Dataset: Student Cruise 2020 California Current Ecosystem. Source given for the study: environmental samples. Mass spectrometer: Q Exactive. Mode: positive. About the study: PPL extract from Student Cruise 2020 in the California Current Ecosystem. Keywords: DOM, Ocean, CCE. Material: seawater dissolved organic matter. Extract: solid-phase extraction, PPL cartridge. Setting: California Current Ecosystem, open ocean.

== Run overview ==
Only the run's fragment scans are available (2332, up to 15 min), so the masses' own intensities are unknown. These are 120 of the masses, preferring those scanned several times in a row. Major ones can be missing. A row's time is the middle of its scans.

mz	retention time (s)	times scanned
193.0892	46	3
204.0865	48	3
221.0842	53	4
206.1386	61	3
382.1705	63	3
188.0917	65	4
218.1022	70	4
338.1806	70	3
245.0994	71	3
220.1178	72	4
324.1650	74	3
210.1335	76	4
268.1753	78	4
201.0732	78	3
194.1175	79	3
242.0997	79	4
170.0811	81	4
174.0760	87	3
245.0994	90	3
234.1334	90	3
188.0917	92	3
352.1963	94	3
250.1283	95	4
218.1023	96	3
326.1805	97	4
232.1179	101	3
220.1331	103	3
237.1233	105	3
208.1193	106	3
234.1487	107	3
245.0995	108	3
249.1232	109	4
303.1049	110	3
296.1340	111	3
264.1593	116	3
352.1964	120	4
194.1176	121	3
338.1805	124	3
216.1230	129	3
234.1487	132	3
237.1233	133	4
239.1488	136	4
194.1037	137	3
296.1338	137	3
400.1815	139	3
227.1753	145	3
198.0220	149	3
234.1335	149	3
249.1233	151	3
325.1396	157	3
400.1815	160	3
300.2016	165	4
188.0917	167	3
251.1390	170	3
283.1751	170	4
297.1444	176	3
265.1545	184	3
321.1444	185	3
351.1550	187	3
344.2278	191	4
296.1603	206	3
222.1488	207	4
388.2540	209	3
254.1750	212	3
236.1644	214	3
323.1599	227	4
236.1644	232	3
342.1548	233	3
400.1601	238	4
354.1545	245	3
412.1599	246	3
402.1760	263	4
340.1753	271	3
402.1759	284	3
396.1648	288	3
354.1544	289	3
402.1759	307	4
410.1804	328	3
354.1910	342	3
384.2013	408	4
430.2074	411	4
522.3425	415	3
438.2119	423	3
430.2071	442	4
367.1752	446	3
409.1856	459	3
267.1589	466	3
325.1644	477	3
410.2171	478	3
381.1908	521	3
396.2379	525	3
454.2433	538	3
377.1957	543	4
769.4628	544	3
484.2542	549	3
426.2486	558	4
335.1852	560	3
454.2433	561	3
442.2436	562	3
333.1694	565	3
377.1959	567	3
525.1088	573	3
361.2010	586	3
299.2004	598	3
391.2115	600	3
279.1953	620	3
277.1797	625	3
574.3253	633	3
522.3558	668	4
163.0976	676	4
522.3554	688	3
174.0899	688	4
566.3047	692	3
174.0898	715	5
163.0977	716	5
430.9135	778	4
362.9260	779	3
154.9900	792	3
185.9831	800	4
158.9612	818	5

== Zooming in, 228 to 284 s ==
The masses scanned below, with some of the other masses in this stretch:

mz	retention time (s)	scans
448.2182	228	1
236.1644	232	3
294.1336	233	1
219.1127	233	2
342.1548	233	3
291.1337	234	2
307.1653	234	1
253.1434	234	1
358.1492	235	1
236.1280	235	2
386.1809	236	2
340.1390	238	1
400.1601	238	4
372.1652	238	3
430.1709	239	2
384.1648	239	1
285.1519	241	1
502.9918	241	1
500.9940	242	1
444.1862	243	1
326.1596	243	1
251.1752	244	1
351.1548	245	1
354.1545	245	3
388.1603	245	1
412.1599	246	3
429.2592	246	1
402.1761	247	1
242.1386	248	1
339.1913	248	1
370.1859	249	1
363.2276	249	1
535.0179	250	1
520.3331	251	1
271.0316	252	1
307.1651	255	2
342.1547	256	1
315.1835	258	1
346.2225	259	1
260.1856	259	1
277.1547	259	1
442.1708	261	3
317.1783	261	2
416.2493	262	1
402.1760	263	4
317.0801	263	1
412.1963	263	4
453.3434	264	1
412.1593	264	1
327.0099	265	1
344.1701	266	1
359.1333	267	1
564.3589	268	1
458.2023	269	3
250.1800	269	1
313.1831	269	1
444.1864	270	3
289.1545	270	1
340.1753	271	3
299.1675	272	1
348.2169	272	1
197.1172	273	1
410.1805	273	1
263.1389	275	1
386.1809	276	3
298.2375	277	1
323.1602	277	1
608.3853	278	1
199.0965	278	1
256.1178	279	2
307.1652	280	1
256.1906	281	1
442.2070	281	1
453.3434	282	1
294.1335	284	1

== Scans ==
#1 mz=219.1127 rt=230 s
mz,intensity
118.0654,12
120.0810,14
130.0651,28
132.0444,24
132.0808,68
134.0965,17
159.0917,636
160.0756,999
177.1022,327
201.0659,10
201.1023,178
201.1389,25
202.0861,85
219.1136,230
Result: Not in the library, but it fragments like C5:0 Serotonin (CCCCC(=O)NCCc1c[nH]c2ccc(O)cc12) offset by -42.0470 = -C3H6. Ion C12H15N2O2+, neutral C12H14N2O2. The scaffold is a hypothesis.
Annotated peaks: 219.1136 C12H15N2O2+ (precursor); 202.0861 C12H12NO2+; 201.1023 C12H13N2O+; 177.1022 C10H13N2O+; 160.0756 C10H10NO+; 159.0917 C10H11N2+; 132.0808 C9H10N+; 132.0444 C8H6NO+

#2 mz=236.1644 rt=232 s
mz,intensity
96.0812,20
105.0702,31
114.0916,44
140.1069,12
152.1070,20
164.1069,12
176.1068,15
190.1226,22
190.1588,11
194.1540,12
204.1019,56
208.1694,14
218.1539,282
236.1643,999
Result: Composition C14H22NO2+; not identified further.
Annotated peaks: 236.1643 C14H22NO2+ (precursor); 218.1539 C14H20NO+; 208.1694 C13H22NO+; 194.1540 C12H20NO+; 190.1226 C12H16NO+; 176.1068 C11H14NO+; 164.1069 C10H14NO+; 152.1070 C9H14NO+; 140.1069 C8H14NO+; 114.0916 C6H12NO+; 105.0702 C8H9+; 96.0812 C6H10N+

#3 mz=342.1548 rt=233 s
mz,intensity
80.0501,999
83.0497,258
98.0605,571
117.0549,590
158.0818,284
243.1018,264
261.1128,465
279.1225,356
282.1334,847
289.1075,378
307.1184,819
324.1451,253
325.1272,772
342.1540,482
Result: Composition C16H24NO7+; not identified further.
Annotated peaks: 342.1540 C16H24NO7+ (precursor); 324.1451 C16H22NO6+; 307.1184 C16H19O6+; 289.1075 C16H17O5+; 282.1334 C14H20NO5+; 279.1225 C15H19O5+; 261.1128 C15H17O4+; 243.1018 C15H15O3+; 158.0818 C7H12NO3+; 117.0549 C5H9O3+; 98.0605 C5H8NO+; 83.0497 C5H7O+; 80.0501 C5H6N+

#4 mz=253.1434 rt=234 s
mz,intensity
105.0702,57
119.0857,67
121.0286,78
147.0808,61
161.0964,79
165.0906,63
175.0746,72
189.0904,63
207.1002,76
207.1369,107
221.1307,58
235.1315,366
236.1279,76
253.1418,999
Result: Small ions: 119.0857 C9H11+, 105.0702 C8H9+. No formula scored well. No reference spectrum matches.

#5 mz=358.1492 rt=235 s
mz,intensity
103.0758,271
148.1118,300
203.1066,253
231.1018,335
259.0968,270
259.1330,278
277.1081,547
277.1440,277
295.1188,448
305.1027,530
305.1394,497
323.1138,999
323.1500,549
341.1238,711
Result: Composition C16H24NO8+; not identified further.
Annotated peaks: 341.1238 C16H21O8+; 323.1138 C16H19O7+; 305.1027 C16H17O6+; 295.1188 C15H19O6+; 277.1081 C15H17O5+; 259.0968 C15H15O4+; 231.1018 C14H15O3+; 203.1066 C13H15O2+; 103.0758 C5H11O2+

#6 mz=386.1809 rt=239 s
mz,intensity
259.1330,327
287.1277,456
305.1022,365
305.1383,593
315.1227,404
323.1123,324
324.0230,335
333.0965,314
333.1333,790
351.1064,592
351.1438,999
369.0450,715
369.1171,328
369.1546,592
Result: C18H28NO8+; most likely C18H24O8 as [M+NH4]+. No structure assigned.
Annotated peaks: 369.1546 C18H25O8+; 351.1438 C18H23O7+; 333.1333 C18H21O6+; 323.1123 C16H19O7+; 315.1227 C18H19O5+; 305.1383 C17H21O5+; 305.1022 C16H17O6+; 287.1277 C17H19O4+; 259.1330 C16H19O3+

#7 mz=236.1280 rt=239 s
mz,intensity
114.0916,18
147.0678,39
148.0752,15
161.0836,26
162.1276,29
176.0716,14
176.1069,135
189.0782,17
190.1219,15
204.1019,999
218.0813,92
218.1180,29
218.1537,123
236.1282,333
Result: C13H18NO3+; most likely C13H17NO3 as [M+H]+. No structure assigned.
Annotated peaks: 236.1282 C13H18NO3+ (precursor); 204.1019 C12H14NO2+; 176.1069 C11H14NO+

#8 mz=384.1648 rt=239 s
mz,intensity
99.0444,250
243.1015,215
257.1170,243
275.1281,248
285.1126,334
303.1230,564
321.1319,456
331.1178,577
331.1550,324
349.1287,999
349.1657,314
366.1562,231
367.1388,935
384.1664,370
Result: Composition C18H26NO8+; not identified further.
Annotated peaks: 384.1664 C18H26NO8+ (precursor); 367.1388 C18H23O8+; 366.1562 C18H24NO7+; 349.1287 C18H21O7+; 331.1178 C18H19O6+; 303.1230 C17H19O5+; 285.1126 C17H17O4+; 275.1281 C16H19O4+; 257.1170 C16H17O3+; 243.1015 C15H15O3+; 99.0444 C5H7O2+

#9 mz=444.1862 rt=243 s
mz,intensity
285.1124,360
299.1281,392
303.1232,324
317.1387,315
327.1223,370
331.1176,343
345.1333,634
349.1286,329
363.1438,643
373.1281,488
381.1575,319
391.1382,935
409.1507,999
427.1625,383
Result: C20H30NO10+; most likely C20H26O10 as [M+NH4]+. No structure assigned.
Annotated peaks: 427.1625 C20H27O10+; 409.1507 C20H25O9+; 373.1281 C20H21O7+; 363.1438 C19H23O7+; 349.1286 C18H21O7+; 345.1333 C19H21O6+; 331.1176 C18H19O6+; 317.1387 C18H21O5+; 303.1232 C17H19O5+; 299.1281 C18H19O4+; 285.1124 C17H17O4+

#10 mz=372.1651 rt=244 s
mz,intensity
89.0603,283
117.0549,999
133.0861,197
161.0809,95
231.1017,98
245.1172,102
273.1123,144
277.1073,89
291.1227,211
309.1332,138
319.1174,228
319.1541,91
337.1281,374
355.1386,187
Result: C17H26NO8+; most likely C17H22O8 as [M+NH4]+. No structure assigned.
Annotated peaks: 355.1386 C17H23O8+; 337.1281 C17H21O7+; 319.1174 C17H19O6+; 309.1332 C16H21O6+; 291.1227 C16H19O5+; 277.1073 C15H17O5+; 273.1123 C16H17O4+; 245.1172 C15H17O3+; 231.1017 C14H15O3+; 161.0809 C7H13O4+; 133.0861 C6H13O3+; 117.0549 C5H9O3+; 89.0603 C4H9O2+

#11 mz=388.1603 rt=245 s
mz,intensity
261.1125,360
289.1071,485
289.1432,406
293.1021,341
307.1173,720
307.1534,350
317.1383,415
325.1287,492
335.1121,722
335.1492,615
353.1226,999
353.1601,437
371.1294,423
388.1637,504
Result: C17H26NO9+; most likely C17H22O9 as [M+NH4]+. No structure assigned.

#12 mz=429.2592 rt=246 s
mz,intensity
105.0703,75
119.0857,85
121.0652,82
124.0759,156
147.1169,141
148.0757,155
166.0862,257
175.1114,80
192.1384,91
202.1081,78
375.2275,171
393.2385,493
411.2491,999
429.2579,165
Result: C21H37N2O7+; most likely C21H36N2O7 as [M+H]+. No structure assigned.
Annotated peaks: 429.2579 C21H37N2O7+ (precursor); 411.2491 C21H35N2O6+; 393.2385 C21H33N2O5+; 375.2275 C21H31N2O4+; 202.1081 C9H16NO4+; 192.1384 C12H18NO+; 175.1114 C12H15O+; 166.0862 C9H12NO2+; 148.0757 C9H10NO+; 147.1169 C11H15+; 124.0759 C7H10NO+; 121.0652 C8H9O+; 119.0857 C9H11+; 105.0703 C8H9+

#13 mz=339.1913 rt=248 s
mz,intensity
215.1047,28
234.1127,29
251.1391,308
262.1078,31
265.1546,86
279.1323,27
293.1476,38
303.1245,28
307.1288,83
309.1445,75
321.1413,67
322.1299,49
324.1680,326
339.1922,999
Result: Formula candidates: C17H27N2O5+, score 0.87. The first would be C17H26N2O5 as [M+H]+. If C17H27N2O5+: fragments: 309.1445 C15H21N2O5+, 265.1546 C14H21N2O3+, 262.1078 C14H16NO4+, 251.1391 C13H19N2O3+, 234.1127 C13H16NO3+. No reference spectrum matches.

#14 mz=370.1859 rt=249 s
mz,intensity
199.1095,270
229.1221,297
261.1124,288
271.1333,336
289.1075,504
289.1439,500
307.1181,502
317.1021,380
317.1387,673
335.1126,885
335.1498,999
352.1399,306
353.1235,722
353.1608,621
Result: Losses from the precursor: NH3 to 353.1608, H2O + NH3 to 335.1498. No formula scored well. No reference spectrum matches.

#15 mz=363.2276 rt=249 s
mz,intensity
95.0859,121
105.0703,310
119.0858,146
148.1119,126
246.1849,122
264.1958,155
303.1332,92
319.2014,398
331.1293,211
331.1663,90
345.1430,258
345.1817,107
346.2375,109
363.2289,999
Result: Small ions: 148.1119 C10H14N+, 119.0858 C9H11+, 105.0703 C8H9+, 95.0859 C7H11+. No formula scored well. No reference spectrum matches.

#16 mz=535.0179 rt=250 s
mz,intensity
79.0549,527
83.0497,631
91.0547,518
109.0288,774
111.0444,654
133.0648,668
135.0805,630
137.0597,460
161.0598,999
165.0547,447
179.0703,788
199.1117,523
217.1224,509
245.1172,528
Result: Small ions: 111.0444 C6H7O2+, 109.0288 C6H5O2+, 91.0547 C7H7+, 83.0497 C5H7O+, 79.0549 C6H7+. No formula scored well. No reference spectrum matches.

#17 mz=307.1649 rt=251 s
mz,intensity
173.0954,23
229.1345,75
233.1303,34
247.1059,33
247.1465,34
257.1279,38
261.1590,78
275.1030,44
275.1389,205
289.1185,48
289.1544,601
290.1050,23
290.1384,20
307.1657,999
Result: C16H23N2O4+; most likely C16H22N2O4 as [M+H]+. No structure assigned.
Annotated peaks: 307.1657 C16H23N2O4+ (precursor); 289.1544 C16H21N2O3+; 275.1389 C15H19N2O3+; 229.1345 C14H17N2O+

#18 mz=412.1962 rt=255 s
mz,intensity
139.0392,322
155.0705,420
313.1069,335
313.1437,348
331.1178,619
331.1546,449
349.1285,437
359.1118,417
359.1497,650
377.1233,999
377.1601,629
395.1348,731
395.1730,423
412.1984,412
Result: C20H30NO8+; most likely C20H26O8 as [M+NH4]+. No structure assigned.
Annotated peaks: 412.1984 C20H30NO8+ (precursor); 377.1601 C20H25O7+; 359.1497 C20H23O6+; 349.1285 C18H21O7+; 331.1546 C19H23O5+; 331.1178 C18H19O6+; 313.1437 C19H21O4+; 313.1069 C18H17O5+; 155.0705 C8H11O3+; 139.0392 C7H7O3+

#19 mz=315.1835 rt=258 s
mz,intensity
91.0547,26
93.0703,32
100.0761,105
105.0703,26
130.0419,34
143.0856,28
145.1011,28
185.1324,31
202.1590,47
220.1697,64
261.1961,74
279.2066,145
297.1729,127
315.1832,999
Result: Losses from the precursor: H2O to 297.1729. Small ions: 145.1011 C11H13+, 143.0856 C11H11+, 105.0703 C8H9+, 100.0761 C5H10NO+, 93.0703 C7H9+, 91.0547 C7H7+. Formula candidates: C16H28ClN2O2+, score 0.15. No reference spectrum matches.

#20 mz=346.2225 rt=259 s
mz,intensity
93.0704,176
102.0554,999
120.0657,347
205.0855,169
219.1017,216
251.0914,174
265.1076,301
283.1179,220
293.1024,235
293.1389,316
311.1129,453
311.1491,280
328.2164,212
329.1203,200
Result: C17H32NO6+; most likely C17H31NO6 as [M+H]+. No structure assigned.

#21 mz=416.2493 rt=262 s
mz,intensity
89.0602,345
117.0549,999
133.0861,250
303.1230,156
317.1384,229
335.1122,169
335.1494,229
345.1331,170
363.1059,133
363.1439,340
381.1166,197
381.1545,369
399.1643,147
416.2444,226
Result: C17H38NO10+; most likely C17H34O10 as [M+NH4]+. No structure assigned. Some main peaks are unassigned, so the spectrum may be mixed.

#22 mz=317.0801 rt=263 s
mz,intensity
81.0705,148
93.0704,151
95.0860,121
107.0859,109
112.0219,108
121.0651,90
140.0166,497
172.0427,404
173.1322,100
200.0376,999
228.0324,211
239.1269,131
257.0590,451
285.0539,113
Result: C12H17N2O6S+; most likely C12H16N2O6S as [M+H]+. No structure assigned.
Annotated peaks: 285.0539 C11H13N2O5S+; 257.0590 C10H13N2O4S+; 228.0324 C9H10NO4S+; 200.0376 C8H10NO3S+; 172.0427 C7H10NO2S+; 140.0166 C6H6NOS+; 121.0651 C8H9O+; 112.0219 C5H6NS+; 107.0859 C8H11+; 95.0860 C7H11+; 93.0704 C7H9+; 81.0705 C6H9+

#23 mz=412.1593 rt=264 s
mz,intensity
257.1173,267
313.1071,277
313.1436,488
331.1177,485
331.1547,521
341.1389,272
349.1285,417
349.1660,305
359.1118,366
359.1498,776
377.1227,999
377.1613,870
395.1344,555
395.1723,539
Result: C19H26NO9+; most likely C19H22O9 as [M+NH4]+. No structure assigned.

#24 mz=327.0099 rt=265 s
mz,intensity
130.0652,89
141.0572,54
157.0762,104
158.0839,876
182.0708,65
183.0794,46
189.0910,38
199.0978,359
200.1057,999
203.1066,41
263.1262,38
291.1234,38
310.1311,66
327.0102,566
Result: No formula scored well. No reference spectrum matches.

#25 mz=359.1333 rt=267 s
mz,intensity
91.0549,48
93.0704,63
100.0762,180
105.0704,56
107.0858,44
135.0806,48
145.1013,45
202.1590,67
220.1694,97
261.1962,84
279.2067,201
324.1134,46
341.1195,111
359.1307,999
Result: Small ions: 145.1013 C11H13+, 135.0806 C9H11O+, 107.0858 C8H11+, 105.0704 C8H9+, 100.0762 C5H10NO+, 93.0704 C7H9+, 91.0549 C7H7+. No formula scored well. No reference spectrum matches.

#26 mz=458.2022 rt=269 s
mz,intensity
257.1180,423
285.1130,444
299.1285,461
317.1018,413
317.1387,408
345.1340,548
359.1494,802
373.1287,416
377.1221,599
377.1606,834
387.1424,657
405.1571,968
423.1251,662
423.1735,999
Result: Composition C21H32NO10+; not identified further.
Annotated peaks: 405.1571 C21H25O8+; 377.1606 C20H25O7+; 373.1287 C20H21O7+; 359.1494 C20H23O6+; 345.1340 C19H21O6+; 317.1387 C18H21O5+; 299.1285 C18H19O4+

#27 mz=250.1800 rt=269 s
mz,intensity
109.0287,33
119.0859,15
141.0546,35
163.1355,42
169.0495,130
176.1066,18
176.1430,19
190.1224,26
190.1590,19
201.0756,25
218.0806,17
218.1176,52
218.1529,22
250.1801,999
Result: Best ion formula, uncertain: C15H24NO2+.

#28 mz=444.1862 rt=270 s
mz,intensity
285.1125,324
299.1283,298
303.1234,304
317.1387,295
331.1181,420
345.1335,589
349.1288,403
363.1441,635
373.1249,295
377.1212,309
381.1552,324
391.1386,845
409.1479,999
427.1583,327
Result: C20H30NO10+; most likely C20H26O10 as [M+NH4]+. No structure assigned.
Annotated peaks: 391.1386 C20H23O8+; 381.1552 C19H25O8+; 363.1441 C19H23O7+; 349.1288 C18H21O7+; 345.1335 C19H21O6+; 331.1181 C18H19O6+; 317.1387 C18H21O5+; 303.1234 C17H19O5+; 299.1283 C18H19O4+; 285.1125 C17H17O4+

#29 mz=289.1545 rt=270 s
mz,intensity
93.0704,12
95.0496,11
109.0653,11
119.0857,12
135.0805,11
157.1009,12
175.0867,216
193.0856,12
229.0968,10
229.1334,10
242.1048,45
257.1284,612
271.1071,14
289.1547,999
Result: C16H21N2O3+; most likely C16H20N2O3 as [M+H]+. No structure assigned.
Annotated peaks: 289.1547 C16H21N2O3+ (precursor); 257.1284 C15H17N2O2+; 175.0867 C10H11N2O+

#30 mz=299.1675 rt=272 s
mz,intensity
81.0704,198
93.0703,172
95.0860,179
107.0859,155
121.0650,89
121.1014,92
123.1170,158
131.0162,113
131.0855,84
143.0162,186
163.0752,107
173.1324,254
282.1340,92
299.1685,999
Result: Best ion formula, uncertain: C16H27O3S+.
Annotated peaks: 299.1685 C16H27O3S+ (precursor); 173.1324 C13H17+; 163.0752 C10H11O2+; 143.0162 C6H7O2S+; 131.0855 C10H11+; 131.0162 C5H7O2S+; 123.1170 C9H15+; 121.1014 C9H13+; 121.0650 C8H9O+; 107.0859 C8H11+; 95.0860 C7H11+; 93.0703 C7H9+; 81.0704 C6H9+

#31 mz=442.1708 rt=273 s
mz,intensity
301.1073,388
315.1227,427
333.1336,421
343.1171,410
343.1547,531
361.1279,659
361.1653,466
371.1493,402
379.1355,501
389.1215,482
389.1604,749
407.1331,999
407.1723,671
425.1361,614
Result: C20H28NO10+; most likely C20H24O10 as [M+NH4]+. No structure assigned.

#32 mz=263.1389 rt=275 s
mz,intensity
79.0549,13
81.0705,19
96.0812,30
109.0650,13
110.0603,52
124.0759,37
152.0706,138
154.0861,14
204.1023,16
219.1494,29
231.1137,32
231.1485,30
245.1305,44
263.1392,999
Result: Composition C14H19N2O3+; not identified further. A better scan would help confirm this.
Annotated peaks: 263.1392 C14H19N2O3+ (precursor); 231.1137 C13H15N2O2+; 219.1494 C13H19N2O+; 204.1023 C12H14NO2+; 154.0861 C8H12NO2+; 152.0706 C8H10NO2+; 124.0759 C7H10NO+; 110.0603 C6H8NO+; 109.0650 C7H9O+; 96.0812 C6H10N+; 81.0705 C6H9+; 79.0549 C6H7+

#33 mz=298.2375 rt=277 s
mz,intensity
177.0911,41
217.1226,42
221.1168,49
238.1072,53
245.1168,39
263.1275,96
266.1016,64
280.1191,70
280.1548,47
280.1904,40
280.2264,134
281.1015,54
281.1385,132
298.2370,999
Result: Composition C17H32NO3+; not identified further.

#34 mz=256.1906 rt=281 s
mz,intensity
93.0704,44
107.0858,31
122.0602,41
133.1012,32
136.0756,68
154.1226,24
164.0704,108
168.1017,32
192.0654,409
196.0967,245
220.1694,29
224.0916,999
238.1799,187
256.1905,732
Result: Best ion formula, uncertain: C14H26NO3+. This spectrum alone may not be enough to confirm it. Some main peaks are unassigned, so the spectrum may be mixed.

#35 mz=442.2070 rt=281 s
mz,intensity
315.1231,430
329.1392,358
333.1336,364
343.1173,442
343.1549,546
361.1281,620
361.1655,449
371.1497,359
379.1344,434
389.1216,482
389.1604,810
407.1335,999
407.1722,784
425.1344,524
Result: C21H32NO9+; most likely C21H28O9 as [M+NH4]+. No structure assigned.
Annotated peaks: 407.1722 C21H27O8+; 389.1604 C21H25O7+; 371.1497 C21H23O6+; 361.1655 C20H25O6+; 361.1281 C19H21O7+; 343.1549 C20H23O5+; 343.1173 C19H19O6+; 333.1336 C18H21O6+; 329.1392 C19H21O5+; 315.1231 C18H19O5+

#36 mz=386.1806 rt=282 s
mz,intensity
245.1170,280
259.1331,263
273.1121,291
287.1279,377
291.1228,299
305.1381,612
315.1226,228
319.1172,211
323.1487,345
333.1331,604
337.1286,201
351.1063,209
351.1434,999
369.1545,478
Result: C18H28NO8+; most likely C18H24O8 as [M+NH4]+. No structure assigned.
Annotated peaks: 369.1545 C18H25O8+; 337.1286 C17H21O7+; 333.1331 C18H21O6+; 323.1487 C17H23O6+; 315.1226 C18H19O5+; 291.1228 C16H19O5+; 287.1279 C17H19O4+; 273.1121 C16H17O4+; 259.1331 C16H19O3+; 245.1170 C15H17O3+

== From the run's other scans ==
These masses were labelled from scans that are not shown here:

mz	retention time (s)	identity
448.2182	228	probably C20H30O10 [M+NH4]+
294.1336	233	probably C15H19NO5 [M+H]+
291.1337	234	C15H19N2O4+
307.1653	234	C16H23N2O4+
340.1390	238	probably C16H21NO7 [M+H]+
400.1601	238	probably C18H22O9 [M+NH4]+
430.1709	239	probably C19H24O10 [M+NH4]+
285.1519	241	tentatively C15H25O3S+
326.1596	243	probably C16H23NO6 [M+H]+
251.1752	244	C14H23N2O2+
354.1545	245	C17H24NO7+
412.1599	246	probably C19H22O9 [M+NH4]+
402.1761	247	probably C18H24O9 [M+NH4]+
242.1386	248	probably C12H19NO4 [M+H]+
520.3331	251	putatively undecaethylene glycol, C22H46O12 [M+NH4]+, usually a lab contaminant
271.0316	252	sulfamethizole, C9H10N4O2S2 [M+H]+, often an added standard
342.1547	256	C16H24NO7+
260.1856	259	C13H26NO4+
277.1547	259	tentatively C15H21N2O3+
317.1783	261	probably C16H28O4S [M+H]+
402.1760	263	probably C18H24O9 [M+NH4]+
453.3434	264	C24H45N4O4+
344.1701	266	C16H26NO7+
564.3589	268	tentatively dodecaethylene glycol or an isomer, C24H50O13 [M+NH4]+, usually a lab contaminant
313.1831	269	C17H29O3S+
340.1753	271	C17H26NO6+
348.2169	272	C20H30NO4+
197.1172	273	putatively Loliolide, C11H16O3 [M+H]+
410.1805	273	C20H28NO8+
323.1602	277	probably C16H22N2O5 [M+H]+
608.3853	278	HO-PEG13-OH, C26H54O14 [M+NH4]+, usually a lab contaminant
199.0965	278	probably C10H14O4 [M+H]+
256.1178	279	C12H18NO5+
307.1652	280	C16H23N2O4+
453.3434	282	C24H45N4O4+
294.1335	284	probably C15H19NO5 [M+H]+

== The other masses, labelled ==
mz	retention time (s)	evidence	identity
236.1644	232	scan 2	C14H22NO2+
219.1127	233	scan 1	C12H15N2O2+
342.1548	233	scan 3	C16H24NO7+
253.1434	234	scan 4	no label
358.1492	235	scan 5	C16H24NO8+
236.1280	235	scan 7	probably C13H17NO3 [M+H]+
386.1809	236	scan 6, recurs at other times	probably C18H24O8 [M+NH4]+ (perhaps background, or a peak's tail)
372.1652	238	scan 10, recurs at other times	probably C17H22O8 [M+NH4]+ (perhaps background, or a peak's tail)
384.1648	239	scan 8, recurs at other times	C18H26NO8+ (perhaps background, or a peak's tail)
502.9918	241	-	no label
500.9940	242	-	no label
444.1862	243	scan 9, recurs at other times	probably C20H26O10 [M+NH4]+ (perhaps background, or a peak's tail)
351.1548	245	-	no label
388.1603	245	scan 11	probably C17H22O9 [M+NH4]+
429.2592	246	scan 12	probably C21H36N2O7 [M+H]+
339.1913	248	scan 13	no label
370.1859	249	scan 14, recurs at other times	no label (perhaps background, or a peak's tail)
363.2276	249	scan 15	no label
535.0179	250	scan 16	no label
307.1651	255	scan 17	probably C16H22N2O4 [M+H]+
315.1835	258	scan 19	no label
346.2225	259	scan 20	probably C17H31NO6 [M+H]+
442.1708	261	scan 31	probably C20H24O10 [M+NH4]+
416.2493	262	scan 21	probably C17H34O10 [M+NH4]+ (the spectrum may be mixed)
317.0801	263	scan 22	probably C12H16N2O6S [M+H]+
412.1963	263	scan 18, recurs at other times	probably C20H26O8 [M+NH4]+ (perhaps background, or a peak's tail)
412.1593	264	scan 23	probably C19H22O9 [M+NH4]+
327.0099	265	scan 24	no label
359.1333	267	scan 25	no label
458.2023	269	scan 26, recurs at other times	C21H32NO10+ (perhaps background, or a peak's tail)
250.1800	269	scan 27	tentatively C15H24NO2+
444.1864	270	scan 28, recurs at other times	probably C20H26O10 [M+NH4]+ (perhaps background, or a peak's tail)
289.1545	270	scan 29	probably C16H20N2O3 [M+H]+
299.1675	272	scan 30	tentatively C16H27O3S+
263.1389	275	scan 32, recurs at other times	probably C14H19N2O3+ (perhaps background, or a peak's tail)
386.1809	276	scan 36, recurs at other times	probably C18H24O8 [M+NH4]+ (perhaps background, or a peak's tail)
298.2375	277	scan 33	probably C17H32NO3+
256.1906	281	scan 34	tentatively C14H26NO3+ (the spectrum may be mixed)
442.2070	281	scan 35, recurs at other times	probably C21H28O9 [M+NH4]+ (perhaps background, or a peak's tail)